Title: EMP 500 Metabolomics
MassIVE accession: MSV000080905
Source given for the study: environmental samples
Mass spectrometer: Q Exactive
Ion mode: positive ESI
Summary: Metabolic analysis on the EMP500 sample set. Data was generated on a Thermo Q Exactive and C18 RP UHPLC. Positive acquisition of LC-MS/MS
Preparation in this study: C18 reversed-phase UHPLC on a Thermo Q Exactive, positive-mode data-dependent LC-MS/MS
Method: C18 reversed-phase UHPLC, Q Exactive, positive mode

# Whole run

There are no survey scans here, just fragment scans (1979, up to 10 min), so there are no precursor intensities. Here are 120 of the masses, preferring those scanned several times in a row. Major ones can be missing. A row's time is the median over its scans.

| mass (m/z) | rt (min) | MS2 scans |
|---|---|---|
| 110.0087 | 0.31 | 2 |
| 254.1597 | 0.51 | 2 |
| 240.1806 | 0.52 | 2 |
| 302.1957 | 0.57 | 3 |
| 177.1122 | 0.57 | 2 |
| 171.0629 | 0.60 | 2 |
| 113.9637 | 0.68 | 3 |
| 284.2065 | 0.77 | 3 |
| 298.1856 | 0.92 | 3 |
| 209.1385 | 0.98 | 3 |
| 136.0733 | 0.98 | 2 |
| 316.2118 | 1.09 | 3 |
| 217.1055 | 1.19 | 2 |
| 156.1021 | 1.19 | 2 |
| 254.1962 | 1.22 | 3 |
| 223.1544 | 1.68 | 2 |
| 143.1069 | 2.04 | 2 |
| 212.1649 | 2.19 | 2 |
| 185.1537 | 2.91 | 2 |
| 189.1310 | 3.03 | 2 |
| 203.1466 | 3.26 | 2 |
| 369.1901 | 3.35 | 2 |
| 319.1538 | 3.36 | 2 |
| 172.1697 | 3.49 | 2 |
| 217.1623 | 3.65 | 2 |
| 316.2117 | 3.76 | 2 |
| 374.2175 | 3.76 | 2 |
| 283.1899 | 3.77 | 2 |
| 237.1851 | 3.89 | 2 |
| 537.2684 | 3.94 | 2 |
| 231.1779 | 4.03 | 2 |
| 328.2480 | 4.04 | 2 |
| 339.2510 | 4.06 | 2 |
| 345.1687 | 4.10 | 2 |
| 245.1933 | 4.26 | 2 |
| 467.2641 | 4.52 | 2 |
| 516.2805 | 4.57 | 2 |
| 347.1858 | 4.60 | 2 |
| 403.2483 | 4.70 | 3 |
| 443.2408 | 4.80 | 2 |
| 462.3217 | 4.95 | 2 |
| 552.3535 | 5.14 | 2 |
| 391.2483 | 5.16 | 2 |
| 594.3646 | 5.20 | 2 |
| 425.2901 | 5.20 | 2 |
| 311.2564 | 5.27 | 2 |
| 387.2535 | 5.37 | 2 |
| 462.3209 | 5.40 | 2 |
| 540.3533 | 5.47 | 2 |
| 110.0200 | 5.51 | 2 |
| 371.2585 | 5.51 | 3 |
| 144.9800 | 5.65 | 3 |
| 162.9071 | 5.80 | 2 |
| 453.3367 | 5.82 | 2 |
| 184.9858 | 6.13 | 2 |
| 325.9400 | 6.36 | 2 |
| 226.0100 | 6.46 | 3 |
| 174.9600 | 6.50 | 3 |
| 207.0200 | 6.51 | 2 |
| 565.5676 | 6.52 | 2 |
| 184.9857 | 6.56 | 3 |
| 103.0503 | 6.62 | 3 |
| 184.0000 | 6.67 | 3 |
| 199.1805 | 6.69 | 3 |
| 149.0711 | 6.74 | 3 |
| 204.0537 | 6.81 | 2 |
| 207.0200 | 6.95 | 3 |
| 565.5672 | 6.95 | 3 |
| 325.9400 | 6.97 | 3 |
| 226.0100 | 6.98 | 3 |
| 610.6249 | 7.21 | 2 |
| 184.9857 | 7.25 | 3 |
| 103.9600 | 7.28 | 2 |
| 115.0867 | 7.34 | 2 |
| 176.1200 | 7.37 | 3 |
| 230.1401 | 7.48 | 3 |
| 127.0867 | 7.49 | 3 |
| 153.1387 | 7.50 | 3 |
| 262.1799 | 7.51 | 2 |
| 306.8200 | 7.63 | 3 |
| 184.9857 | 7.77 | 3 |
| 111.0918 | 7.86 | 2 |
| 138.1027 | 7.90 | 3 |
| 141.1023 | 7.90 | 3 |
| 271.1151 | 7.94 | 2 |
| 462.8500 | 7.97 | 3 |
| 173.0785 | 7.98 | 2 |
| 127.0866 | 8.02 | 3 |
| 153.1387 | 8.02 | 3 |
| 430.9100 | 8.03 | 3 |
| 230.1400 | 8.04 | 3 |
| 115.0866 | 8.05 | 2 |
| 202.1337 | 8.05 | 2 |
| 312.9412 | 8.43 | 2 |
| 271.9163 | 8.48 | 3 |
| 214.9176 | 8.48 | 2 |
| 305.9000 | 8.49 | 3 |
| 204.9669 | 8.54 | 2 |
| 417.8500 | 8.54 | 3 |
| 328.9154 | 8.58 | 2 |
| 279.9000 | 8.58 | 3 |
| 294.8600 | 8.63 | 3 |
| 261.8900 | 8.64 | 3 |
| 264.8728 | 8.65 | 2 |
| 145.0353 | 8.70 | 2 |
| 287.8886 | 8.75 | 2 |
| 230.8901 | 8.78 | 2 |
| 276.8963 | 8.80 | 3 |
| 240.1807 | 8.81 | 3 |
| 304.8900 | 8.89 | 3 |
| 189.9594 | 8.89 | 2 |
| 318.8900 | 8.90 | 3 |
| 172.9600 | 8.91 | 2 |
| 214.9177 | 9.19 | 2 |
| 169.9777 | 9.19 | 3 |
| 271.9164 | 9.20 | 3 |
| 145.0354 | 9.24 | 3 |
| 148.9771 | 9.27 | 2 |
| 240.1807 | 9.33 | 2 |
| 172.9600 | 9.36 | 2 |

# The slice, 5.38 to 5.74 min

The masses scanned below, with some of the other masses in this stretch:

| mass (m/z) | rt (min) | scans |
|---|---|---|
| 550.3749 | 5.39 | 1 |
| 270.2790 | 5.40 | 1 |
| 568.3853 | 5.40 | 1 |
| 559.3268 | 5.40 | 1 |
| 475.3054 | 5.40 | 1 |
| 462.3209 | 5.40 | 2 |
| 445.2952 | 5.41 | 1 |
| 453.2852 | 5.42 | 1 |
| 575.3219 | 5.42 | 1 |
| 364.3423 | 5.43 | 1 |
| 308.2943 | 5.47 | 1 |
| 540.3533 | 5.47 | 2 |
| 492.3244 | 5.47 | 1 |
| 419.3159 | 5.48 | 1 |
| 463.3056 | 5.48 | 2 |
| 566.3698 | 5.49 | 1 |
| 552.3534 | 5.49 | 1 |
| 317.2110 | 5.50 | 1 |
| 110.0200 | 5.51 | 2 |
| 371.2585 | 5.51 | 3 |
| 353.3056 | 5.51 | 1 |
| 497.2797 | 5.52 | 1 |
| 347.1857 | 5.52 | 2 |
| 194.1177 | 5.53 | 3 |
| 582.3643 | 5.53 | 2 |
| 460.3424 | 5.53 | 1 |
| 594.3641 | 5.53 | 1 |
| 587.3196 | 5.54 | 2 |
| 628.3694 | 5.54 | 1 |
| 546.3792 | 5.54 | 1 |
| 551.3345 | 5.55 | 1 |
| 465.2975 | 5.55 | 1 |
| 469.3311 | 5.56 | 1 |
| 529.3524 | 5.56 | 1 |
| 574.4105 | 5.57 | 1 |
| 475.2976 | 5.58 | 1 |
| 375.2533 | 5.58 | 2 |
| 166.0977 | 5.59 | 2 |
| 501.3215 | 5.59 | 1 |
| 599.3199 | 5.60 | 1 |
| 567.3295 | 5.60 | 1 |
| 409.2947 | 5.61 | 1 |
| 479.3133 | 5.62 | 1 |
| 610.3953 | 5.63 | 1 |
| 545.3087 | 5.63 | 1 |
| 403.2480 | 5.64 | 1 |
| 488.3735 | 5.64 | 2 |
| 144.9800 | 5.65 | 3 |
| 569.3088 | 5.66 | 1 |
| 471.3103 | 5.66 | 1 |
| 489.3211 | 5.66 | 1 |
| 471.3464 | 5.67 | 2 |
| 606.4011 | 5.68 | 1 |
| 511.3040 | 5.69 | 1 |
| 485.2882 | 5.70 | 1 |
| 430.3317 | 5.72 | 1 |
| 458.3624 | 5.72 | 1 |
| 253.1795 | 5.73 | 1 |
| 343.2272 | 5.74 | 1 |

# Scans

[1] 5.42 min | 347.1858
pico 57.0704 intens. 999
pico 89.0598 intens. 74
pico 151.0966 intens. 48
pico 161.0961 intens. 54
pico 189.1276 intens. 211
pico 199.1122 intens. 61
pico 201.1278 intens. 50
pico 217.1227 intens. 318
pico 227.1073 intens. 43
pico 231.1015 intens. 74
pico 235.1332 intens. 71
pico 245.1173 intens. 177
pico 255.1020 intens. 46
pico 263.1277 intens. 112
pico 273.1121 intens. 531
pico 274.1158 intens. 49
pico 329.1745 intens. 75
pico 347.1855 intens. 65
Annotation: Ion formula C20H27O5+; adduct and structure open. (p = 1.00).
Peak assignments:
  347.1855: C20H27O5+ (precursor)
  329.1745: C20H25O4+ loss of H2O
  273.1121: C16H17O4+ loss of C4H10O
  263.1277: C15H19O4+ loss of C5H8O
  245.1173: C15H17O3+
  235.1332: C14H19O3+
  231.1015: C14H15O3+
  227.1073: C15H15O2+
  217.1227: C14H17O2+
  201.1278: C14H17O+
  199.1122: C14H15O+
  189.1276: C13H17O+
  161.0961: C11H13O+
  151.0966: C6H15O4+
  57.0704: C4H9+

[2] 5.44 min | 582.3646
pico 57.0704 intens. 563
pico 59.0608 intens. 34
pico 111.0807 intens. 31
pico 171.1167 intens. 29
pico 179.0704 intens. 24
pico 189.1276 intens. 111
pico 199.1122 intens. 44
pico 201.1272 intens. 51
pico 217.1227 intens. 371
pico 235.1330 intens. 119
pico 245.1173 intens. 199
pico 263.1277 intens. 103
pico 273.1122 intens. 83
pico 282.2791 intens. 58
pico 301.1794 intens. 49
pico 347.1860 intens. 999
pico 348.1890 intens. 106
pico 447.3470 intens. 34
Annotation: C31H52NO9+; most likely C31H48O9 as [M+NH4]+. No structure assigned. Another ion of the same compound would help confirm this. (p = 0.90).
Peak assignments:
  347.1860: C20H27O5+
  301.1794: C19H25O3+
  282.2791: C18H36NO+
  273.1122: C16H17O4+
  263.1277: C15H19O4+
  245.1173: C15H17O3+
  235.1330: C14H19O3+
  217.1227: C14H17O2+
  201.1272: C14H17O+
  199.1122: C14H15O+
  189.1276: C13H17O+
  57.0704: C4H9+

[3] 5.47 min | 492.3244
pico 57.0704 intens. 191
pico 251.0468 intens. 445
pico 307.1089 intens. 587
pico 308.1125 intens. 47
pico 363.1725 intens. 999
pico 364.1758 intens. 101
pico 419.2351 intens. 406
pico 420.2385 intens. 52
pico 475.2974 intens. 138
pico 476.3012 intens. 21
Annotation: Tentatively bis(2,4-ditert-butylphenyl) hydrogen phosphate, CC(C)(C)c1ccc(OP(=O)(O)Oc2ccc(C(C)(C)C)cc2C(C)(C)C)c(C(C)(C)C)c1 (C28H43O4P, [M+NH4]+). (p = 0.64).
Peak assignments:
  475.2974: C28H44O4P+ loss of NH3
  419.2351: C24H36O4P+ loss of C4H11N
  363.1725: C20H28O4P+
  307.1089: C16H20O4P+
  251.0468: C12H12O4P+
  57.0704: C4H9+
Candidates for C28H43O4P [M+NH4]+, with the chance of each:
  64% bis(2,4-ditert-butylphenyl) hydrogen phosphate, CC(C)(C)c1ccc(OP(=O)(O)Oc2ccc(C(C)(C)C)cc2C(C)(C)C)c(C(C)(C)C)c1
  4% bis(2,6-ditert-butylphenyl) hydrogen phosphate, CC(C)(C)c1cccc(C(C)(C)C)c1OP(=O)(O)Oc1c(C(C)(C)C)cccc1C(C)(C)C
  3% bis(3,5-ditert-butylphenyl) hydrogen phosphate, CC(C)(C)c1cc(OP(=O)(O)Oc2cc(C(C)(C)C)cc(C(C)(C)C)c2)cc(C(C)(C)C)c1
  29% none of these

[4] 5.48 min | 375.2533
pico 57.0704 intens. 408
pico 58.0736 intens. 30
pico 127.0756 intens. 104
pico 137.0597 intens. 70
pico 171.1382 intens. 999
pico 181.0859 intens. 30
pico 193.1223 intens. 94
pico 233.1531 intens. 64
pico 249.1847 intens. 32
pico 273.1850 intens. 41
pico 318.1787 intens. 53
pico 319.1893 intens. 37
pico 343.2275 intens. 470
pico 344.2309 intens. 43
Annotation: Ion formula probably C23H35O4+. (p = 0.80).
Peak assignments:
  343.2275: C22H31O3+ loss of CH4O
  273.1850: C18H25O2+
  233.1531: C15H21O2+
  193.1223: C12H17O2+
  171.1382: C10H19O2+
  137.0597: C8H9O2+
  127.0756: C7H11O2+
  57.0704: C4H9+

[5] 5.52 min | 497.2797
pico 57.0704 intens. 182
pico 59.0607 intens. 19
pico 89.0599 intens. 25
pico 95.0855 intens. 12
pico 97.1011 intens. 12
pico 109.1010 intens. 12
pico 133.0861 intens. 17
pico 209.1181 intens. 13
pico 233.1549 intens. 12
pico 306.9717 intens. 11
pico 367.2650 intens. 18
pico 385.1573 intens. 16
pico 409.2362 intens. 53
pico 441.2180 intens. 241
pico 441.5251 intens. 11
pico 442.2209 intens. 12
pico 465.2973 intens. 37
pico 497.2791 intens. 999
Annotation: Appears at about the same time as scan 3, and the two masses fit one molecule, C28H43O4P, as [M+NH4]+ there and [M+Na]+ here. Without that clue: Ion formula probably C24H41N4O5S+. A better scan would help confirm this. (p = 0.69).
Peak assignments:
  497.2791: C24H41N4O5S+ (precursor)
  441.2180: C20H33N4O5S+ loss of C4H8
  233.1549: C15H21O2+
  209.1181: C12H17O3+
  109.1010: C8H13+
  97.1011: C7H13+
  95.0855: C7H11+
  59.0607: C2H7N2+
  57.0704: C4H9+
Candidates for C24H40N4O5S [M+H]+, with the chance of each:
  36% Cc1c(C)c(S(=O)(=O)NC(N)=NCCCC(N)C(=O)OC(C)(C)C)c(C)c2c1OC(C)(C)CC2
  64% none of these

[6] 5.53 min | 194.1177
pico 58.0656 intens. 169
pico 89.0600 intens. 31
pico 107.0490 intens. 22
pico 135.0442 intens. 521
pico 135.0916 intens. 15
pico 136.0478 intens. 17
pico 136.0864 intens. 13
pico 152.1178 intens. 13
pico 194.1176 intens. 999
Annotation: C11H16NO2+; most likely C11H16NO2 as [M]+. No structure assigned. (p = 0.88).
Peak assignments:
  194.1176: C11H16NO2+ (precursor)
  135.0442: C8H7O2+ loss of C3H9N
  107.0490: C7H7O+ loss of C4H9NO
  58.0656: C3H8N+
Candidates for C11H16NO2 [M]+, with the chance of each:
  57% (4-carboxyphenyl)methyl-trimethylazanium, C[N+](C)(C)Cc1ccc(C(=O)O)cc1
  6% (3-carboxyphenyl)methyl-trimethylazanium, C[N+](C)(C)Cc1cccc(C(=O)O)c1
  37% none of these

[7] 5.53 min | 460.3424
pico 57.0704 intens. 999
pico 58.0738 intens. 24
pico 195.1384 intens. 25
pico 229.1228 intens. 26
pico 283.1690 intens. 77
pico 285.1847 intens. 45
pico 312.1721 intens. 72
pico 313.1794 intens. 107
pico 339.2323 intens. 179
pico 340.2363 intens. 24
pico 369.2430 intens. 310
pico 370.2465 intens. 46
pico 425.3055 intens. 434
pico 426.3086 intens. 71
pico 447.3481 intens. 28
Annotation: C28H46NO4+; most likely C28H42O4 as [M+NH4]+. No structure assigned. (p = 0.88).
Peak assignments:
  425.3055: C28H41O3+ loss of H2O + NH3
  285.1847: C19H25O2+
  57.0704: C4H9+

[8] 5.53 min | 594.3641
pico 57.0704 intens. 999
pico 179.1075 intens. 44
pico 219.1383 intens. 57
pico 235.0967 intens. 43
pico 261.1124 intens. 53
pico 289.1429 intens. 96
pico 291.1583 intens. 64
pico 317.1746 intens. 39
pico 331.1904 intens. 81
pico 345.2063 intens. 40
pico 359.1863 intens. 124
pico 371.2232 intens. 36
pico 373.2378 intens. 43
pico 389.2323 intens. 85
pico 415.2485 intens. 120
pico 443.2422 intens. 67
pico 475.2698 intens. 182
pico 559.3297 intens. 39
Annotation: C32H52NO9+; most likely C32H48O9 as [M+NH4]+. No structure assigned. A better scan would help confirm this. (p = 0.90).
Peak assignments:
  475.2698: C27H39O7+
  415.2485: C25H35O5+
  389.2323: C23H33O5+
  373.2378: C23H33O4+
  359.1863: C21H27O5+
  345.2063: C21H29O4+
  331.1904: C20H27O4+
  291.1583: C17H23O4+
  289.1429: C17H21O4+
  261.1124: C15H17O4+
  235.0967: C13H15O4+
  219.1383: C14H19O2+
  179.1075: C11H15O2+
  57.0704: C4H9+

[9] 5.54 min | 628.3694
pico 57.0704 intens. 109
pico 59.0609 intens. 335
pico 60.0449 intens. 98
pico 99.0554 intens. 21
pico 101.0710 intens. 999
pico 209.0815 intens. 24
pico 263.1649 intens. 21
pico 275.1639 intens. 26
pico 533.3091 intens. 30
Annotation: Ion formula probably C32H54NO11+. A better scan would help confirm this. Some main peaks are unassigned, so the spectrum may be mixed.

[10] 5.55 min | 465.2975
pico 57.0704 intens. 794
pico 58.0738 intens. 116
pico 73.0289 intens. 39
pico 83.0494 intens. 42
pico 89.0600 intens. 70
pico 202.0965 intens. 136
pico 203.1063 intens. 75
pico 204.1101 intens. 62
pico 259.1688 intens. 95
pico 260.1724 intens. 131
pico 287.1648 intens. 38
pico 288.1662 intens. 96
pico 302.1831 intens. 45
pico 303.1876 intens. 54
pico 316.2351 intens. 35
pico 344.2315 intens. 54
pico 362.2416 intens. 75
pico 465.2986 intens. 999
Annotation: Appears at about the same time as scan 7, and together they fit one molecule, C28H42O4, as [M+NH4]+ there and [M+Na]+ here. The ion is then C28H42NaO4+.
Peak assignments:
  465.2986: C28H42NaO4+ (precursor)
  287.1648: C18H23O3+
  203.1063: C13H15O2+
  202.0965: C11H15NaO2+•
  83.0494: C5H7O+
  73.0289: C3H5O2+
  57.0704: C4H9+

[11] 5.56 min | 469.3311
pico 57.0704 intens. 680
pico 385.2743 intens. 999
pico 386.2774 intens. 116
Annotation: C30H45O4+; most likely C30H44O4 as [M+H]+. No structure assigned. (p = 0.74).
Peak assignments:
  385.2743: C25H37O3+ loss of C5H8O
  57.0704: C4H9+

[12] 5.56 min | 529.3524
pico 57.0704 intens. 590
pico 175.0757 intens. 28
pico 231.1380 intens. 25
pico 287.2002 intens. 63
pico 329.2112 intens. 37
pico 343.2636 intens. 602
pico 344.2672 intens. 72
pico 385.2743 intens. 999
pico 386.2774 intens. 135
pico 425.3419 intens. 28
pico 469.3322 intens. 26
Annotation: C32H49O6+; most likely C32H48O6 as [M+H]+. No structure assigned. Another ion of the same compound would help confirm this. (p = 0.89).
Peak assignments:
  385.2743: C25H37O3+
  343.2636: C23H35O2+
  287.2002: C19H27O2+
  57.0704: C4H9+

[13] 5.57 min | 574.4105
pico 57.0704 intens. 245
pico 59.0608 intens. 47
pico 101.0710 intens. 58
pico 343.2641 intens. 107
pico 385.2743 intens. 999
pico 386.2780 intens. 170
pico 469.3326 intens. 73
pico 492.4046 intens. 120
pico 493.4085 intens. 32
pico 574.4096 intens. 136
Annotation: Small ions: 101.0710 C4H9N2O+, 57.0704 C4H9+. No confident formula. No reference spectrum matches.

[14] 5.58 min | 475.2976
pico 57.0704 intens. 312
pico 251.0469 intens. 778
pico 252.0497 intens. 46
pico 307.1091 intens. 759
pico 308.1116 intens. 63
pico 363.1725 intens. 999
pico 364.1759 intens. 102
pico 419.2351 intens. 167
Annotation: C28H44O4P+; most likely C28H43O4P as [M+H]+. No structure assigned. (p = 0.90). Class: Organic phosphoric acids and derivatives.
Peak assignments:
  419.2351: C24H36O4P+ loss of C4H8
  363.1725: C20H28O4P+
  307.1091: C16H20O4P+
  251.0469: C12H12O4P+
  57.0704: C4H9+

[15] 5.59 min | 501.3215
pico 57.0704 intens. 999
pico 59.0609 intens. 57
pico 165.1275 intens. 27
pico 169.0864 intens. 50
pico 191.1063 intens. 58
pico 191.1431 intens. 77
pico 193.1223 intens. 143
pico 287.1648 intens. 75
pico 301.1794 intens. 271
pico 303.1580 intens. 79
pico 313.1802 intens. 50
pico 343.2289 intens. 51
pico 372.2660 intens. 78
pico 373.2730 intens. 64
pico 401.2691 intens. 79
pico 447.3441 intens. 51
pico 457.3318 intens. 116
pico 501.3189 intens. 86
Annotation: Ion formula probably C30H45O6+. (p = 0.81).
Peak assignments:
  501.3189: C30H45O6+ (precursor)
  457.3318: C29H45O4+ loss of CO2
  401.2691: C25H37O4+
  373.2730: C24H37O3+
  343.2289: C22H31O3+
  313.1802: C20H25O3+
  303.1580: C18H23O4+
  301.1794: C19H25O3+
  287.1648: C18H23O3+
  193.1223: C12H17O2+
  191.1431: C13H19O+
  191.1063: C12H15O2+
  169.0864: C9H13O3+
  57.0704: C4H9+

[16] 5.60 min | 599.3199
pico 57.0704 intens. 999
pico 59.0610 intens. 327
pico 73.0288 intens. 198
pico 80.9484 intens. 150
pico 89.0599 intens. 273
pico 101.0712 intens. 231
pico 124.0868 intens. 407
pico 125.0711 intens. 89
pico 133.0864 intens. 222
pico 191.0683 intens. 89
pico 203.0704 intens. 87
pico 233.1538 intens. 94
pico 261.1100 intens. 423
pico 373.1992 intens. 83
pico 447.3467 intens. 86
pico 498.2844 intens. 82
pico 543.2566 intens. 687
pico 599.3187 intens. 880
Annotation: Elutes with scan 8, and the two masses fit one molecule, C32H48O9, as [M+NH4]+ there and [M+Na]+ here. That would make the ion C32H48NaO9+.
Peak assignments:
  599.3187: C32H48NaO9+ (precursor)
  543.2566: C28H40NaO9+ loss of C4H8
  261.1100: C13H18NaO4+
  233.1538: C15H21O2+
  203.0704: C12H11O3+
  191.0683: C9H12NaO3+
  73.0288: C3H5O2+
  57.0704: C4H9+

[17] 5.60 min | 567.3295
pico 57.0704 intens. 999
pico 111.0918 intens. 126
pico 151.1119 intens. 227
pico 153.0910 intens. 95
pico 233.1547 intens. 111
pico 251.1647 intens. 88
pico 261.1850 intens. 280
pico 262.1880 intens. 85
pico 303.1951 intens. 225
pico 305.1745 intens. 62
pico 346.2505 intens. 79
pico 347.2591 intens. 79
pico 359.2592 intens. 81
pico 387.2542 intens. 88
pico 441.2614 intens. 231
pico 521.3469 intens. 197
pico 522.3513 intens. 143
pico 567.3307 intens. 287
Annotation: Small ions: 111.0918 C6H11N2+, 57.0704 C4H9+. No confident formula. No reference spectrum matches.

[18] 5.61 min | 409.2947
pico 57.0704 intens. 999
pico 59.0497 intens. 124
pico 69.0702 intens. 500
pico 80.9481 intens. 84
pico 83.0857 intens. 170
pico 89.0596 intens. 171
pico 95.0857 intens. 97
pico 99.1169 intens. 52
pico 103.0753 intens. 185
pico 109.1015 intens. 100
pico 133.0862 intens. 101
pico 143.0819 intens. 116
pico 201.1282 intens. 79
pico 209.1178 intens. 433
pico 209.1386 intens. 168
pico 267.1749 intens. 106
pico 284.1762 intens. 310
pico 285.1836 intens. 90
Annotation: Ion formula probably C24H41O5+. (p = 0.66).
Peak assignments:
  209.1386: C9H21O5+
  209.1178: C12H17O3+
  201.1282: C14H17O+
  109.1015: C8H13+
  103.0753: C5H11O2+
  99.1169: C7H15+
  95.0857: C7H11+
  83.0857: C6H11+
  69.0702: C5H9+
  59.0497: C3H7O+
  57.0704: C4H9+

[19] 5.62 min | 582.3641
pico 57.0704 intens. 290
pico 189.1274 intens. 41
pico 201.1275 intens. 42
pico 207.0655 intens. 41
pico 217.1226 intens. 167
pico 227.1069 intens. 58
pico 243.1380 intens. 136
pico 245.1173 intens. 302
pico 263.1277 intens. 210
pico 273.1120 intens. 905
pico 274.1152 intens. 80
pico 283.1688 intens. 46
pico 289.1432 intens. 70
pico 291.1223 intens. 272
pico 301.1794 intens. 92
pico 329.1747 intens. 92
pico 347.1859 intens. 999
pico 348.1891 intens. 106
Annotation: C31H52NO9+; most likely C31H48O9 as [M+NH4]+. No structure assigned. Another ion of the same compound would help confirm this. (p = 0.89).
Peak assignments:
  347.1859: C20H27O5+
  301.1794: C19H25O3+
  291.1223: C16H19O5+
  289.1432: C17H21O4+
  283.1688: C19H23O2+
  273.1120: C16H17O4+
  263.1277: C15H19O4+
  245.1173: C15H17O3+
  243.1380: C16H19O2+
  227.1069: C15H15O2+
  217.1226: C14H17O2+
  207.0655: C11H11O4+
  201.1275: C14H17O+
  189.1274: C13H17O+
  57.0704: C4H9+

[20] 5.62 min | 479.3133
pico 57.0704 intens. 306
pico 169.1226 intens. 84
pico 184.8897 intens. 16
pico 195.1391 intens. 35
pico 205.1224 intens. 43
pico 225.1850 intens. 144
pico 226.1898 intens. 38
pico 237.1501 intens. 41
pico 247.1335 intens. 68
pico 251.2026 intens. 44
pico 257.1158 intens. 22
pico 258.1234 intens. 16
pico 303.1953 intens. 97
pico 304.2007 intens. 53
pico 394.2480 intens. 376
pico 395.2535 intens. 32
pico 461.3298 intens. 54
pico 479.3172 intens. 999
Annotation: Ion formula probably C29H44NaO4+. A better scan would help confirm this. (p = 0.69).
Peak assignments:
  479.3172: C29H44NaO4+ (precursor)
  251.2026: C16H27O2+
  247.1335: C15H19O3+
  237.1501: C14H21O3+
  225.1850: C14H25O2+
  205.1224: C13H17O2+
  195.1391: C12H19O2+
  169.1226: C10H17O2+
  57.0704: C4H9+

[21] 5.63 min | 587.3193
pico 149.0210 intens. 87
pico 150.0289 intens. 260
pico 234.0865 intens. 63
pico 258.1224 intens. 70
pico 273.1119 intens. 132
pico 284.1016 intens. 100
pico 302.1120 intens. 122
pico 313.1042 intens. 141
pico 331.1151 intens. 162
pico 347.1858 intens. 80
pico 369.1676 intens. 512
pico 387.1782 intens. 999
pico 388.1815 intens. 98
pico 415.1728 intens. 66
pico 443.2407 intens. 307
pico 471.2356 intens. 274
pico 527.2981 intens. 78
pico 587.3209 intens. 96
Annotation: Elutes with scan 2, and the two masses fit one molecule, C31H48O9, as [M+NH4]+ there and [M+Na]+ here. The ion is then C31H48NaO9+.
Peak assignments:
  587.3209: C31H48NaO9+ (precursor)
  527.2981: C29H44NaO7+ loss of C2H4O2
  471.2356: C25H36NaO7+
  415.1728: C21H28NaO7+
  369.1676: C20H26NaO5+
  331.1151: C16H20NaO6+
  313.1042: C16H18NaO5+
  302.1120: C15H19NaO5+•
  284.1016: C15H17NaO4+•
  149.0210: C6H6NaO3+

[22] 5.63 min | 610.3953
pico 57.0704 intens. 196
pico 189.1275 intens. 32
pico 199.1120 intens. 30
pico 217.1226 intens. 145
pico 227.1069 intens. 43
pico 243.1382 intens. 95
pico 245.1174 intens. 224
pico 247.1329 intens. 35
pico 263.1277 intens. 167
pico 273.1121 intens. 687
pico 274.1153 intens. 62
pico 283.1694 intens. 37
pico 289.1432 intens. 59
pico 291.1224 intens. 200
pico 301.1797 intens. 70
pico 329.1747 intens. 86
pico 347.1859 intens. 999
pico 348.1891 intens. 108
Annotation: Small ions: 57.0704 C4H9+. Candidate ion formulas, none certain: C33H56NO9+ 0.32. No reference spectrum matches.

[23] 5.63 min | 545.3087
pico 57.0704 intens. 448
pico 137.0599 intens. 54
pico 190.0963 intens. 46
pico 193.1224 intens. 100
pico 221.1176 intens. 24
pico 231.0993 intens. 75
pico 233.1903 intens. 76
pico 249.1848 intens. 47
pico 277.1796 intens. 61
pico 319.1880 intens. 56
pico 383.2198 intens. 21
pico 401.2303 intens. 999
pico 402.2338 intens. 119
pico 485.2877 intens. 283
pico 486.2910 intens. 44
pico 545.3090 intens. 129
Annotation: C29H46NaO8+; most likely C29H46O8 as [M+Na]+. No structure assigned. (p = 0.87).
Peak assignments:
  545.3090: C29H46NaO8+ (precursor)
  485.2877: C27H42NaO6+ loss of C2H4O2
  319.1880: C17H28NaO4+
  249.1848: C16H25O2+
  233.1903: C16H25O+
  231.0993: C12H16NaO3+
  193.1224: C12H17O2+
  137.0599: C8H9O2+
  57.0704: C4H9+

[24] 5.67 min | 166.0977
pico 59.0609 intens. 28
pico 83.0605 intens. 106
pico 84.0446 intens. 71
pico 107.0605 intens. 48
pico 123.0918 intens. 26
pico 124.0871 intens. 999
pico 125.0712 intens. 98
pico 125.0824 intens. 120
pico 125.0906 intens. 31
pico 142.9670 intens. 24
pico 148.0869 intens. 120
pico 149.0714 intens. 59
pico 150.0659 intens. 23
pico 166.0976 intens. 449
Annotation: C8H12N3O+; most likely C8H11N3O as [M+H]+. No structure assigned. (p = 0.89).
Peak assignments:
  166.0976: C8H12N3O+ (precursor)
  149.0714: C8H9N2O+ loss of NH3
  148.0869: C8H10N3+ loss of H2O
  125.0712: C6H9N2O+ loss of C2H3N
  124.0871: C6H10N3+ loss of C2H2O
  107.0605: C6H7N2+ loss of C2H5NO
  84.0446: C4H6NO+ loss of C4H6N2
  83.0605: C4H7N2+ loss of C4H5NO
Candidates for C8H11N3O [M+H]+, with the chance of each:
  9% N-(2,5-dimethylpyrimidin-4-yl)acetamide, CC(=O)Nc1nc(C)ncc1C (in silico)
  4% CC(=O)Nc1cnc(C)nc1C (in silico)
  4% CC(=O)Nc1nc(C)cnc1C (in silico)
  83% none of these

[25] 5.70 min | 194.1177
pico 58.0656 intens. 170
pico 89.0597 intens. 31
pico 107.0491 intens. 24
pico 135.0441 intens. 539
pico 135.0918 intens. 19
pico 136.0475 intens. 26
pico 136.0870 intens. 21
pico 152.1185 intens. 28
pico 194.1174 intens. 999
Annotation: Ion formula C11H16NO2+; adduct and structure open. (p = 1.00).
Peak assignments:
  194.1174: C11H16NO2+ (precursor)
  135.0441: C8H7O2+ loss of C3H9N
  107.0491: C7H7O+ loss of C4H9NO
  58.0656: C3H8N+
Candidates for C11H16NO2 [M]+, with the chance of each:
  41% (4-carboxyphenyl)methyl-trimethylazanium, C[N+](C)(C)Cc1ccc(C(=O)O)cc1
  59% none of these

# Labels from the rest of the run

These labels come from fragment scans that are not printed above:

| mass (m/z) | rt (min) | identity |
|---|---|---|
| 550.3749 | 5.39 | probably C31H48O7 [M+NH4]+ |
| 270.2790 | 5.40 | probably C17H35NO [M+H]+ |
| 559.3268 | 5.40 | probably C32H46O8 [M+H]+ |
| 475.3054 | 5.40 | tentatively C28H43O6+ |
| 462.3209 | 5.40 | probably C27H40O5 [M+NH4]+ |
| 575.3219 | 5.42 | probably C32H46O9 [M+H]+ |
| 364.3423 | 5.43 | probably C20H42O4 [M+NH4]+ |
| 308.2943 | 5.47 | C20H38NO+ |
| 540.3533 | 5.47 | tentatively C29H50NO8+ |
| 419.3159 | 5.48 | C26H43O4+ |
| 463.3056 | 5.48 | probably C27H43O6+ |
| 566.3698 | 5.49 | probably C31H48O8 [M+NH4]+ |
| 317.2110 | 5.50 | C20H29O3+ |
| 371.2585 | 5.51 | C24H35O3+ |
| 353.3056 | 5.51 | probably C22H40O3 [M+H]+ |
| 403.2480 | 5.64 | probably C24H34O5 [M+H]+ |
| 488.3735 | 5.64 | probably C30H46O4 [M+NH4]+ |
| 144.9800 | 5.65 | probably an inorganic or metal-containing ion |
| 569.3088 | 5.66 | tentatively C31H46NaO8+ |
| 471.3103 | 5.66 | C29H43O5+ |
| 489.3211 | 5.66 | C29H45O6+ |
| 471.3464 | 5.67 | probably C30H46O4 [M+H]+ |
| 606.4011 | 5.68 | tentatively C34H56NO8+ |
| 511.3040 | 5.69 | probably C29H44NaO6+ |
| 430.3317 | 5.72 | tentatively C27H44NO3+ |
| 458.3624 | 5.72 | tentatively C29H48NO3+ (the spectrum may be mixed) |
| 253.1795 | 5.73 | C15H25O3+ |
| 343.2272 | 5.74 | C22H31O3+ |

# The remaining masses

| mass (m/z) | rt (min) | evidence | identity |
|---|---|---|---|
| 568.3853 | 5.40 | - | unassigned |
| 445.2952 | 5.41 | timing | probably [M+H]+ of the molecule that gives 462.3209 (C27H40O5) |
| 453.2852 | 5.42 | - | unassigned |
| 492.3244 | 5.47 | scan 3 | tentatively bis(2,4-ditert-butylphenyl) hydrogen phosphate, C28H43O4P [M+NH4]+, usually a lab contaminant |
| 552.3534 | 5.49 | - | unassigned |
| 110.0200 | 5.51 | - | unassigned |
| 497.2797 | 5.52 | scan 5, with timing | tentatively C24H41N4O5S+, though it may just be [M+Na]+ of the molecule that gives 492.3244 (C28H43O4P), usually a lab contaminant |
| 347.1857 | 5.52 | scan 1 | C20H27O5+ |
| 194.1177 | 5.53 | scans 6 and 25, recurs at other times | probably C11H16NO2 [M]+ (perhaps background, or a peak's tail) |
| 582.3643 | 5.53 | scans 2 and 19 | probably C31H48O9 [M+NH4]+ |
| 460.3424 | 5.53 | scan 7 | probably C28H42O4 [M+NH4]+ |
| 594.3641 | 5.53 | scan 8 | probably C32H48O9 [M+NH4]+ |
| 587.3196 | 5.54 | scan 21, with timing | probably [M+Na]+ of the molecule that gives 582.3643 (C31H48O9) |
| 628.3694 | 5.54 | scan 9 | tentatively C32H54NO11+ (the spectrum may be mixed) |
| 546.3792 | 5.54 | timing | probably [M+NH4]+ of the molecule that gives 529.3524 (C32H48O6) |
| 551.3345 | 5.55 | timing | probably [M+Na]+ of the molecule that gives 529.3524 (C32H48O6) |
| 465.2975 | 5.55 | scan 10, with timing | probably [M+Na]+ of the molecule that gives 460.3424 (C28H42O4) |
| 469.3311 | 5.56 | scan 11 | probably C30H44O4 [M+H]+ |
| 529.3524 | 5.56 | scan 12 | probably C32H48O6 [M+H]+ |
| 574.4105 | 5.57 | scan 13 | unassigned |
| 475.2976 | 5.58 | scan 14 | probably C28H43O4P [M+H]+ |
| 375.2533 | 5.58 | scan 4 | tentatively C23H35O4+ |
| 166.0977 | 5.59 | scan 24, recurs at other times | probably C8H11N3O [M+H]+ (perhaps background, or a peak's tail) |
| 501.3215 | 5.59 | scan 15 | tentatively C30H45O6+ |
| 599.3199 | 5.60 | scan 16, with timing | probably [M+Na]+ of the molecule that gives 594.3641 (C32H48O9) |
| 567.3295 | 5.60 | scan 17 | unassigned |
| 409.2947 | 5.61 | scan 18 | tentatively C24H41O5+ |
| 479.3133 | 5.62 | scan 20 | tentatively C29H44NaO4+ |
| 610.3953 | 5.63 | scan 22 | unassigned |
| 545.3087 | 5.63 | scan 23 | probably C29H46O8 [M+Na]+ |
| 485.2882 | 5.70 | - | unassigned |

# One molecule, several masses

- At 5.40 min, 2 masses probably come from one molecule, C27H40O5: 462.3209 [M+NH4]+ and 445.2952 [M+H]+.
- At 5.53 min, 2 masses probably come from one molecule, C31H48O9: 582.3643 [M+NH4]+ and 587.3196 [M+Na]+.
- At 5.53 min, 2 masses probably come from one molecule, C28H42O4: 460.3424 [M+NH4]+ and 465.2975 [M+Na]+.
- At 5.53 min, 2 masses probably come from one molecule, C32H48O9: 594.3641 [M+NH4]+ and 599.3199 [M+Na]+.
- At 5.56 min, 3 masses probably come from one molecule, C32H48O6: 529.3524 [M+H]+, 551.3345 [M+Na]+ and 546.3792 [M+NH4]+.